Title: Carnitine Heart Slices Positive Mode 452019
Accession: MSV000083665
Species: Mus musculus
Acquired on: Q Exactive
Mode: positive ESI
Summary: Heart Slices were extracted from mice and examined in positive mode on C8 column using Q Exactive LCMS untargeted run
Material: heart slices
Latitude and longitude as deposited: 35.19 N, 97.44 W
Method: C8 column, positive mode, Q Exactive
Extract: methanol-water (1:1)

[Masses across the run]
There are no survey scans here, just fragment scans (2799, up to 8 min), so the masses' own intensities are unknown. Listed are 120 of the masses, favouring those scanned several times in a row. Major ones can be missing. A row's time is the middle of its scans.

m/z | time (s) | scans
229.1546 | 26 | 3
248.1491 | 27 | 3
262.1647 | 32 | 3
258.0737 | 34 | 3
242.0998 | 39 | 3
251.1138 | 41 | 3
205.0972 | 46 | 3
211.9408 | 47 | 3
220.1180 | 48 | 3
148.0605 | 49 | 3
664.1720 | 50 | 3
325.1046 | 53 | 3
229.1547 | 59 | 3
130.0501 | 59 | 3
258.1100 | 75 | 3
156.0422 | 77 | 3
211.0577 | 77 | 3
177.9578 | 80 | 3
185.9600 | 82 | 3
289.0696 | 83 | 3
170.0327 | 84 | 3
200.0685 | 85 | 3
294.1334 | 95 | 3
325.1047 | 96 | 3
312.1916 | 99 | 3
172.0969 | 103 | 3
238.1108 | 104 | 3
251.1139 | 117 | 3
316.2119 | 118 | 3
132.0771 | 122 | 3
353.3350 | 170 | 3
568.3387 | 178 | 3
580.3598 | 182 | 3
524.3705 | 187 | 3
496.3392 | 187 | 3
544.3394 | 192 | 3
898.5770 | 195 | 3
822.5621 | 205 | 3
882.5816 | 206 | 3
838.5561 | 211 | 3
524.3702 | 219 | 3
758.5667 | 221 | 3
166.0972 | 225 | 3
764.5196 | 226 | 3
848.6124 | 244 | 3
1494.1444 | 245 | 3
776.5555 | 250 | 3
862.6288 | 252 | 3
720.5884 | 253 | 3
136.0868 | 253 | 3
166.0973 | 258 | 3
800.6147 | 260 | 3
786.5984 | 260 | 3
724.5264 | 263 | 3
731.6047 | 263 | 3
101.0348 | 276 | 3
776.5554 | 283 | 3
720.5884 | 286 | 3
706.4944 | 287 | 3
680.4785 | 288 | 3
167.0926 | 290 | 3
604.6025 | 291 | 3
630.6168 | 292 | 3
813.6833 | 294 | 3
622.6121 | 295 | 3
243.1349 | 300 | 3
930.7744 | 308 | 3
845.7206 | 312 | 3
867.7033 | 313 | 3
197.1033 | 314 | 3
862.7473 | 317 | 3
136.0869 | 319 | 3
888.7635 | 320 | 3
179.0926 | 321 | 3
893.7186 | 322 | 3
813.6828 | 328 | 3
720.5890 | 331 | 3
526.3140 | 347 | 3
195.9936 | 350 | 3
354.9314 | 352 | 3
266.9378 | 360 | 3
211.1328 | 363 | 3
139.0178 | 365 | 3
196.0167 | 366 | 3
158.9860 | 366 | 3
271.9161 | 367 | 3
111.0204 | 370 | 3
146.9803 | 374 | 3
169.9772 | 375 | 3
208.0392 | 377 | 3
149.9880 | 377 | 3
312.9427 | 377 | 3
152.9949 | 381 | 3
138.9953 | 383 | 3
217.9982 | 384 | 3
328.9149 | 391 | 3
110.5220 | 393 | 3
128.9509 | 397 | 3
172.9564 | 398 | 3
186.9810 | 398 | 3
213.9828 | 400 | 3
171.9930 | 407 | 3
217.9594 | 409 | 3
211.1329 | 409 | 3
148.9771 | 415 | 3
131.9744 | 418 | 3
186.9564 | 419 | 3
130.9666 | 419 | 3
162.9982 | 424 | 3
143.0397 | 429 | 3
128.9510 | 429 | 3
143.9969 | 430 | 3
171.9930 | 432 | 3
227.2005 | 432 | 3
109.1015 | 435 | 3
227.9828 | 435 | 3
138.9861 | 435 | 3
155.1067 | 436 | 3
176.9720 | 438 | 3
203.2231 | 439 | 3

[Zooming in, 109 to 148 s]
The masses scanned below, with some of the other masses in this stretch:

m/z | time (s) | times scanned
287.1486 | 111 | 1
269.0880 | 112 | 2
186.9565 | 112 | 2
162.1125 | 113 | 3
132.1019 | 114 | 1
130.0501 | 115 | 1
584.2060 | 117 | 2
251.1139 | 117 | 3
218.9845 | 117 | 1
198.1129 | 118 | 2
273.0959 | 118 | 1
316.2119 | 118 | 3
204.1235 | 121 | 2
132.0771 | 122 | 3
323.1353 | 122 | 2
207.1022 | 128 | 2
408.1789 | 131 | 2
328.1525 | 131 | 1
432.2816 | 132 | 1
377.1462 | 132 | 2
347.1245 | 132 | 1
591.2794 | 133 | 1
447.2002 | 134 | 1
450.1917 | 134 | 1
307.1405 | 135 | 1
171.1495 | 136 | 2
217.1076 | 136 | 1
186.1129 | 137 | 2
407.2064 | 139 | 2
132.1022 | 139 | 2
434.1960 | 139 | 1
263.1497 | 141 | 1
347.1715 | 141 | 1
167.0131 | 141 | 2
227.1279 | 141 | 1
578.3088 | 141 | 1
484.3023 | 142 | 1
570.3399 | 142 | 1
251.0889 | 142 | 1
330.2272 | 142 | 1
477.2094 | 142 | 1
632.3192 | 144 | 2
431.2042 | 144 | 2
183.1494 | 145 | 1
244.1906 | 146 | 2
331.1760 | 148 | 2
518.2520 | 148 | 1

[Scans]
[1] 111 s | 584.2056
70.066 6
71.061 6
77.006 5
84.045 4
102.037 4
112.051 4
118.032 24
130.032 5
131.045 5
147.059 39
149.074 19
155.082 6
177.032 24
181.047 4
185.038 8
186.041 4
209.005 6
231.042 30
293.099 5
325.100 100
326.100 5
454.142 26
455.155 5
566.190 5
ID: C21H38N5O10S2+; most likely C21H37N5O10S2 as [M+H]+. No structure assigned. Confidence 0.92.
Peaks:
  70.066 = C4H8N+
  71.061 = C3H7N2+
  77.006 = C2H5OS+
  84.045 = C4H6NO+
  102.037 = C4H8NS+
  112.051 = C4H6N3O+
  118.032 = C4H8NOS+
  130.032 = C5H8NOS+
  131.045 = C4H7N2O3+
  147.059 = C5H11N2OS+
  149.074 = C5H13N2OS+
  155.082 = C7H11N2O2+
  185.038 = C7H9N2O2S+
Candidates for C21H37N5O10S2 [M+H]+, with the chance of each:
  CC(C)(CO)C(O)C(=O)NCCC(=O)NCCSSCC(NC(=O)CCC(N)C(=O)O)C(=O)NCC(=O)O (in silico) 23%
  none of these 77%

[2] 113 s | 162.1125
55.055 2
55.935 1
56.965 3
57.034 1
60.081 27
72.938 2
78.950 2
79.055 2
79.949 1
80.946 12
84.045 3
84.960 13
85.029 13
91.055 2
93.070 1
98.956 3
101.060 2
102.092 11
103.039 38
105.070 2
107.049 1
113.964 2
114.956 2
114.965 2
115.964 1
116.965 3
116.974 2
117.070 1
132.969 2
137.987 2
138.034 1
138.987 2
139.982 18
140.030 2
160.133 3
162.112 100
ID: The ion is C7H16NO3+. Confidence 1.00.
Peaks:
  55.055 = C4H7+
  60.081 = C3H10N+
  79.055 = C6H7+
  84.045 = C4H6NO+
  85.029 = C4H5O2+
  91.055 = C7H7+
  101.060 = C5H9O2+
  102.092 = C5H12NO+
  103.039 = C4H7O3+
  162.112 = C7H16NO3+ precursor

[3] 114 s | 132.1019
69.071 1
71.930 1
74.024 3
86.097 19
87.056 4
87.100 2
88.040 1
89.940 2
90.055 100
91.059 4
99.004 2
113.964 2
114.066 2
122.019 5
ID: C6H14NO2+; most likely C6H13NO2 as [M+H]+. No structure assigned. Confidence 0.98.
Peaks:
  86.097 = C5H12N+
  90.055 = C3H8NO2+
Candidates for C6H13NO2 [M+H]+, with the chance of each:
  2-(propan-2-ylamino)propanoic acid, CC(C)NC(C)C(=O)O 6%
  Leucine, CC(C)CC(N)C(=O)O 5%
  none of these 89%

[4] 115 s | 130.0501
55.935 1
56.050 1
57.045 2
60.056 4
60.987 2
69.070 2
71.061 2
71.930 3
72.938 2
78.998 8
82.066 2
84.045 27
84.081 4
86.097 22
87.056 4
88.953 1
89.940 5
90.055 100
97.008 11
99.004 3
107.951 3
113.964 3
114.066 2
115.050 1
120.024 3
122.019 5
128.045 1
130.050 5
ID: The ion is C5H8NO3+. Confidence 0.94.
Peaks:
  84.045 = C4H6NO+
  130.050 = C5H8NO3+ precursor
Candidates for C5H7NO3 [M+H]+, with the chance of each:
  Pyroglutamic acid, O=C1CCC(C(=O)O)N1 13%
  none of these 87%

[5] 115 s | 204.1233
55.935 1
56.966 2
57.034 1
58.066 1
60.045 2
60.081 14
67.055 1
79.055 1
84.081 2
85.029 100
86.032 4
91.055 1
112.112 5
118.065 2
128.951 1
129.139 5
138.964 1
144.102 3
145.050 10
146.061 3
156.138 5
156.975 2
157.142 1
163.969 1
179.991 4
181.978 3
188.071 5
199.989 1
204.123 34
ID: Formula C9H18NO4, ion [M]+. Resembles Acetylcarnitine (CC(=O)OC(CC(=O)O)C[N+](C)(C)C) but not peak for peak; possibly an isomer.
Peaks:
  60.081 = C3H10N+
  85.029 = C4H5O2+
  144.102 = C7H14NO2+
  145.050 = C6H9O4+
  204.123 = C9H18NO4+ precursor

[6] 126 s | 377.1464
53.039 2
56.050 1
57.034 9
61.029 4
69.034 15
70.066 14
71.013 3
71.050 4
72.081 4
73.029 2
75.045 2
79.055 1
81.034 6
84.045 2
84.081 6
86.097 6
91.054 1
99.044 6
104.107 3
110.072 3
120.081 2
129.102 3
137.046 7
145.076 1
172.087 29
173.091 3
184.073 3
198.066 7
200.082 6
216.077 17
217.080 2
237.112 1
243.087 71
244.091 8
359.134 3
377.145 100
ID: Tentative: Riboflavin (C17H20N4O6, [M+H]+), Cc1cc2nc3c(=O)[nH]c(=O)nc-3n(CC(O)C(O)C(O)CO)c2cc1C, or a close isomer.
Peaks:
  53.039 = C4H5+
  57.034 = C3H5O+
  61.029 = C2H5O2+
  69.034 = C4H5O+
  71.013 = C3H3O2+
  71.050 = C4H7O+
  73.029 = C3H5O2+
  75.045 = C3H7O2+
  81.034 = C5H5O+
  99.044 = C5H7O2+
  172.087 = C10H10N3+
  198.066 = C11H8N3O+
  200.082 = C11H10N3O+
  216.077 = C11H10N3O2+
  377.145 = C17H21N4O6+ precursor

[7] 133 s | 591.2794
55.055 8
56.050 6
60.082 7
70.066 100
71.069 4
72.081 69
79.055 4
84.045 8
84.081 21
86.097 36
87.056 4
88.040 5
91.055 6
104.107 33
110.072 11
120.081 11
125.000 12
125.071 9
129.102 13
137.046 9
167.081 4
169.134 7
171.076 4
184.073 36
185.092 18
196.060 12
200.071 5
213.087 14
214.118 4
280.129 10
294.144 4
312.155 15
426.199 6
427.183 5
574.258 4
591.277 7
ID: By mass alone: 120.081 C8H10N+, 110.072 C5H8N3+, 104.107 C5H14NO+, 91.055 C7H7+, 88.040 C3H6NO2+, 86.097 C5H12N+, 84.081 C5H10N+, 84.045 C4H6NO+, 72.081 C4H10N+, 70.066 C4H8N+, 60.082 C3H10N+, 56.050 C3H6N+, 55.055 C4H7+.

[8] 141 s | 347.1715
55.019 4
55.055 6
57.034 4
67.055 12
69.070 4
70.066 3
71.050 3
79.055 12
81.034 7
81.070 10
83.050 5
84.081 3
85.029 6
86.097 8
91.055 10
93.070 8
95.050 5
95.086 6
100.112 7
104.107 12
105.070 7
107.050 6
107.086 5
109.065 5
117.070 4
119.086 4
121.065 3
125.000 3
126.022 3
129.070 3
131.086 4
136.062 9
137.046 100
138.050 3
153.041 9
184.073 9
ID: By mass alone: 107.050 C7H7O+, 105.070 C8H9+, 104.107 C5H14NO+, 100.112 C6H14N+, 95.086 C7H11+, 95.050 C6H7O+, 93.070 C7H9+, 91.055 C7H7+, 86.097 C5H12N+, 85.029 C4H5O2+, 81.070 C6H9+, 81.034 C5H5O+, 79.055 C6H7+, 67.055 C5H7+, 55.055 C4H7+. Ranked ion formulas (unconfirmed): C17H23N4O4+, score 0.23.

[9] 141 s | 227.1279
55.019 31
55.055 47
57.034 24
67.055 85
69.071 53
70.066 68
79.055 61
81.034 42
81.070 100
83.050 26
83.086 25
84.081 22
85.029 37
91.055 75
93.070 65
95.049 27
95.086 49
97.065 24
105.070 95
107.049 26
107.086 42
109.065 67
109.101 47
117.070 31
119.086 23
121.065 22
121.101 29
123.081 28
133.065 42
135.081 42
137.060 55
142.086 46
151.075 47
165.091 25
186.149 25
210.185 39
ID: Losses from the precursor: C5H8O4 to 95.086, C6H10O4 to 81.070. By mass alone: 121.101 C9H13+, 119.086 C9H11+, 109.101 C8H13+, 109.065 C7H9O+, 107.086 C8H11+, 107.049 C7H7O+, 105.070 C8H9+, 97.065 C6H9O+, 95.086 C7H11+, 95.049 C6H7O+, 93.070 C7H9+, 91.055 C7H7+, 85.029 C4H5O2+, 84.081 C5H10N+, 83.086 C6H11+, 83.050 C5H7O+, 81.070 C6H9+, 81.034 C5H5O+, 79.055 C6H7+, 70.066 C4H8N+, 69.071 C5H9+, 67.055 C5H7+, 57.034 C3H5O+, 55.055 C4H7+, 55.019 C3H3O+.

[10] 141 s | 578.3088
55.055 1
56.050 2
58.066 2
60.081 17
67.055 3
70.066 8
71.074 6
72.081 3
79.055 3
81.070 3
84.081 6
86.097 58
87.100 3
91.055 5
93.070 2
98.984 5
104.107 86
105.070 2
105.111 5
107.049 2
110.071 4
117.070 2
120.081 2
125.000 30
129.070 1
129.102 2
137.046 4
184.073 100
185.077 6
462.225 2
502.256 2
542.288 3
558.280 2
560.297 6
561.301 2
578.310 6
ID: By mass alone: 104.107 C5H14NO+, 86.097 C5H12N+, 84.081 C5H10N+, 70.066 C4H8N+, 60.081 C3H10N+. Ranked ion formulas (unconfirmed): C32H45NNaO7+, score 0.30.

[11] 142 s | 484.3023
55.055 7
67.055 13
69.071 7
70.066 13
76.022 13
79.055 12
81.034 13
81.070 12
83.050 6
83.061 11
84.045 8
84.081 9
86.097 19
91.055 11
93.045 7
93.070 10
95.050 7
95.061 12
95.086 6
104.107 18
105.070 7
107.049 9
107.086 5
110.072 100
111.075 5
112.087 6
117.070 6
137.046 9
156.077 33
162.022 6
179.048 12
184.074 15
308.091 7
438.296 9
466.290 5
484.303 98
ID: By mass alone: 156.077 C6H10N3O2+, 117.070 C9H9+, 112.087 C5H10N3+, 110.072 C5H8N3+, 107.049 C7H7O+, 105.070 C8H9+, 104.107 C5H14NO+, 95.086 C7H11+, 95.061 C5H7N2+, 95.050 C6H7O+, 93.070 C7H9+, 93.045 C5H5N2+, 91.055 C7H7+, 86.097 C5H12N+, 84.081 C5H10N+, 84.045 C4H6NO+, 83.061 C4H7N2+, 83.050 C5H7O+, 81.070 C6H9+, 81.034 C5H5O+, 79.055 C6H7+, 70.066 C4H8N+, 69.071 C5H9+, 67.055 C5H7+, 55.055 C4H7+. Ranked ion formulas (unconfirmed): C24H42N3O7+, score 0.24.

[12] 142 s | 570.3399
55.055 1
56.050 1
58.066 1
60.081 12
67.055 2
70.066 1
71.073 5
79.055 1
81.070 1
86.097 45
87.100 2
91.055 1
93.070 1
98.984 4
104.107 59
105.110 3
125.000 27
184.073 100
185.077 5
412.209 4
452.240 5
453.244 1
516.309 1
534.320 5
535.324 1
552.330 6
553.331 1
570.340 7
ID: Tentatively the lipid LPC 18:1;O3 (C26H52NO10P, [M+H]+). A better scan would help confirm this. Confidence 0.88.
Peaks:
  60.081 = C3H10N+
  86.097 = C5H12N+
  104.107 = C5H14NO+
  125.000 = C2H6O4P+
  452.240 = C20H39NO8P+
  534.320 = C26H49NO8P+
  552.330 = C26H51NO9P+
  570.340 = C26H53NO10P+ precursor

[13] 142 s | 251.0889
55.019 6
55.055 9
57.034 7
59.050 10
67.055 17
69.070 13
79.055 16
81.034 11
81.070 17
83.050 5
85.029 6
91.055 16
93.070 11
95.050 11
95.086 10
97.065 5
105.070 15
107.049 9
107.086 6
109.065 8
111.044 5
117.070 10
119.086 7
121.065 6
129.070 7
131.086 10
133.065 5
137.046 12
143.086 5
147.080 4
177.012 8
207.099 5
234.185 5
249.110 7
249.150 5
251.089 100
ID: C11H16NaO5+; most likely C11H16O5 as [M+Na]+. No structure assigned. Another ion of the same compound would help confirm this. Confidence 0.81.
Peaks:
  55.019 = C3H3O+
  55.055 = C4H7+
  57.034 = C3H5O+
  59.050 = C3H7O+
  67.055 = C5H7+
  69.070 = C5H9+
  79.055 = C6H7+
  81.034 = C5H5O+
  81.070 = C6H9+
  83.050 = C5H7O+
  85.029 = C4H5O2+
  91.055 = C7H7+
  93.070 = C7H9+
  95.050 = C6H7O+
  95.086 = C7H11+
  97.065 = C6H9O+
  105.070 = C8H9+
  107.049 = C7H7O+
  107.086 = C8H11+
  109.065 = C7H9O+
  111.044 = C6H7O2+
  117.070 = C9H9+
  119.086 = C9H11+
  121.065 = C8H9O+
  129.070 = C10H9+
  131.086 = C10H11+
  133.065 = C9H9O+
  137.046 = C4H9O5+
  147.080 = C10H11O+
  251.089 = C11H16NaO5+ precursor

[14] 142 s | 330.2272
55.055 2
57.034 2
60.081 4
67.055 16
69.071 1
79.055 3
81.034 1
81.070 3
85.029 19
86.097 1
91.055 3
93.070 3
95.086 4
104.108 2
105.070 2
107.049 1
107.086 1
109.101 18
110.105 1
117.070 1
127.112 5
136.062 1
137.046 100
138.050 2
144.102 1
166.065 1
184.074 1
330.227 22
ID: By mass alone: 109.101 C8H13+, 85.029 C4H5O2+, 67.055 C5H7+.

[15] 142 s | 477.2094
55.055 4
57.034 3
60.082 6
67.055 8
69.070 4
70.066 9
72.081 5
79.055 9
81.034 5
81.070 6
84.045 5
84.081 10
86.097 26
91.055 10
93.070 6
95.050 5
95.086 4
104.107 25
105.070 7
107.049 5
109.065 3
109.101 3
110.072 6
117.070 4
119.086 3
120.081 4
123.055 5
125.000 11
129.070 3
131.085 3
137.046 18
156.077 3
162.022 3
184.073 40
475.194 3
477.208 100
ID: By mass alone: 156.077 C6H10N3O2+, 131.085 C10H11+, 129.070 C10H9+, 120.081 C8H10N+, 119.086 C9H11+, 117.070 C9H9+, 109.101 C8H13+, 107.049 C7H7O+, 105.070 C8H9+, 104.107 C5H14NO+, 95.086 C7H11+, 95.050 C6H7O+, 93.070 C7H9+, 91.055 C7H7+, 86.097 C5H12N+, 84.081 C5H10N+, 84.045 C4H6NO+, 81.070 C6H9+, 81.034 C5H5O+, 79.055 C6H7+, 72.081 C4H10N+, 70.066 C4H8N+, 69.070 C5H9+, 67.055 C5H7+, 60.082 C3H10N+, 57.034 C3H5O+, 55.055 C4H7+.

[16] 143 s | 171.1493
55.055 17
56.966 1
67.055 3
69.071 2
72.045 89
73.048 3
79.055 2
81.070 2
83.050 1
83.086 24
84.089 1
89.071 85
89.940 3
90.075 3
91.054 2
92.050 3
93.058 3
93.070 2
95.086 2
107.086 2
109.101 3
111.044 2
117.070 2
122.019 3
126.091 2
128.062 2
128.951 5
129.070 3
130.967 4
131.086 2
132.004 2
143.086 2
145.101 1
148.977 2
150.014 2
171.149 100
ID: C9H19N2O+; most likely C9H18N2O as [M+H]+. No structure assigned. Confidence 0.90.
Peaks:
  55.055 = C4H7+
  72.045 = C3H6NO+
  83.086 = C6H11+
  89.071 = C3H9N2O+
  171.149 = C9H19N2O+ precursor
Candidates for C9H18N2O [M+H]+, with the chance of each:
  3-Cyclohexyl-1,1-dimethylurea, CN(C)C(=O)NC1CCCCC1 48%
  none of these 52%

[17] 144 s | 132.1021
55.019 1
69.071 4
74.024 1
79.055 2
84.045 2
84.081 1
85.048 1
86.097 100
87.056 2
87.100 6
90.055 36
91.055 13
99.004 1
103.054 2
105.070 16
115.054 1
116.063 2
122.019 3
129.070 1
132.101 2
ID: Tentatively Leucine, CC(C)CC(N)C(=O)O or a related isomer (C6H13NO2, [M+H]+). Confidence 0.63. Class: Carboxylic acids and derivatives.
Peaks:
  69.071 = C5H9+
  86.097 = C5H12N+
  90.055 = C3H8NO2+
  132.101 = C6H14NO2+ precursor

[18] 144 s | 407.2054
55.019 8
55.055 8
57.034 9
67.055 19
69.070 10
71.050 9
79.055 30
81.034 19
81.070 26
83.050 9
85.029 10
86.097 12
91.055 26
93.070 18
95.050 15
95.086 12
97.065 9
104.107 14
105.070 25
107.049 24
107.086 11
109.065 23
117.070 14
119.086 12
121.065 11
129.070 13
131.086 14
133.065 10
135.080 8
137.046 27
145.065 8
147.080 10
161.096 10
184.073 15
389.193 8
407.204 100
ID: By mass alone: 131.086 C10H11+, 129.070 C10H9+, 121.065 C8H9O+, 119.086 C9H11+, 117.070 C9H9+, 109.065 C7H9O+, 107.086 C8H11+, 107.049 C7H7O+, 105.070 C8H9+, 104.107 C5H14NO+, 97.065 C6H9O+, 95.086 C7H11+, 95.050 C6H7O+, 93.070 C7H9+, 91.055 C7H7+, 86.097 C5H12N+, 85.029 C4H5O2+, 83.050 C5H7O+, 81.070 C6H9+, 81.034 C5H5O+, 79.055 C6H7+, 71.050 C4H7O+, 69.070 C5H9+, 67.055 C5H7+, 57.034 C3H5O+, 55.055 C4H7+, 55.019 C3H3O+.

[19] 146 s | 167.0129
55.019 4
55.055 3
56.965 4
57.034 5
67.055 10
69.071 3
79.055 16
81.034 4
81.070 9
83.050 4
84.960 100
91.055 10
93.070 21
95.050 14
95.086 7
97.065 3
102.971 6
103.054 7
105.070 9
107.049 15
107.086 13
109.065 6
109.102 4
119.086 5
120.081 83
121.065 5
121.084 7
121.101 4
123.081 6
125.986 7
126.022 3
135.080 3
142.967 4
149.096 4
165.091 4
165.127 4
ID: No confident match or formula.

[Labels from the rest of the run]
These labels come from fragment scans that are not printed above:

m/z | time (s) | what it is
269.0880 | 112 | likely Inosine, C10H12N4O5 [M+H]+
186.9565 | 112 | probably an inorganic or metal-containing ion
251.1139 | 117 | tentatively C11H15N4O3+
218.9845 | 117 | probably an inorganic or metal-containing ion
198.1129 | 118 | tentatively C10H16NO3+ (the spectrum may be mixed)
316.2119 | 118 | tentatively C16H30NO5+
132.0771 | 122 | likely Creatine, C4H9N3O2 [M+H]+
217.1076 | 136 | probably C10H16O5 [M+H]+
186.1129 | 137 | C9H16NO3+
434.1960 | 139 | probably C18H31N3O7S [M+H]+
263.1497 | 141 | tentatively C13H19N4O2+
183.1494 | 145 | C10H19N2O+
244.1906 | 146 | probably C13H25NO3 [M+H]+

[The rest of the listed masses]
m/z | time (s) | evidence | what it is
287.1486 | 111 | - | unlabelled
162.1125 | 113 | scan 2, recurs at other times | C7H16NO3+ (perhaps background, or a peak's tail)
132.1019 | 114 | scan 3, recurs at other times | probably C6H13NO2 [M+H]+ (perhaps background, or a peak's tail)
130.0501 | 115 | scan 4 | C5H8NO3+
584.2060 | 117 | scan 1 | probably C21H37N5O10S2 [M+H]+
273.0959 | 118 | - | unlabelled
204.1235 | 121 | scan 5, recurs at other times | tentatively Acetylcarnitine or an isomer, C9H18NO4 [M]+ (perhaps background, or a peak's tail)
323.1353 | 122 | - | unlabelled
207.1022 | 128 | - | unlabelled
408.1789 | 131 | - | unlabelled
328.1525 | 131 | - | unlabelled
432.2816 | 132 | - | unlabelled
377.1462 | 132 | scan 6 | tentatively Riboflavin or an isomer, C17H20N4O6 [M+H]+
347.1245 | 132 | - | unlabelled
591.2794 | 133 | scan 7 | unlabelled
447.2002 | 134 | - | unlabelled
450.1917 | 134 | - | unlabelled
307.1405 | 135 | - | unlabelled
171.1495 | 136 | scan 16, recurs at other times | probably C9H18N2O [M+H]+ (perhaps background, or a peak's tail)
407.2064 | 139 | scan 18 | unlabelled
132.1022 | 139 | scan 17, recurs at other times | tentatively Leucine or an isomer, C6H13NO2 [M+H]+ (perhaps background, or a peak's tail)
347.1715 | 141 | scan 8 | unlabelled
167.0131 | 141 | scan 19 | unlabelled
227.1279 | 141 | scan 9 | unlabelled
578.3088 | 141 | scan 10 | unlabelled
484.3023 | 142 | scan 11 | unlabelled
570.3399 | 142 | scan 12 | tentatively LPC 18:1;O3, C26H52NO10P [M+H]+
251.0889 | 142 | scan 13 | probably C11H16O5 [M+Na]+
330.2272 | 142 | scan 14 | unlabelled
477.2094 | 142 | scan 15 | unlabelled
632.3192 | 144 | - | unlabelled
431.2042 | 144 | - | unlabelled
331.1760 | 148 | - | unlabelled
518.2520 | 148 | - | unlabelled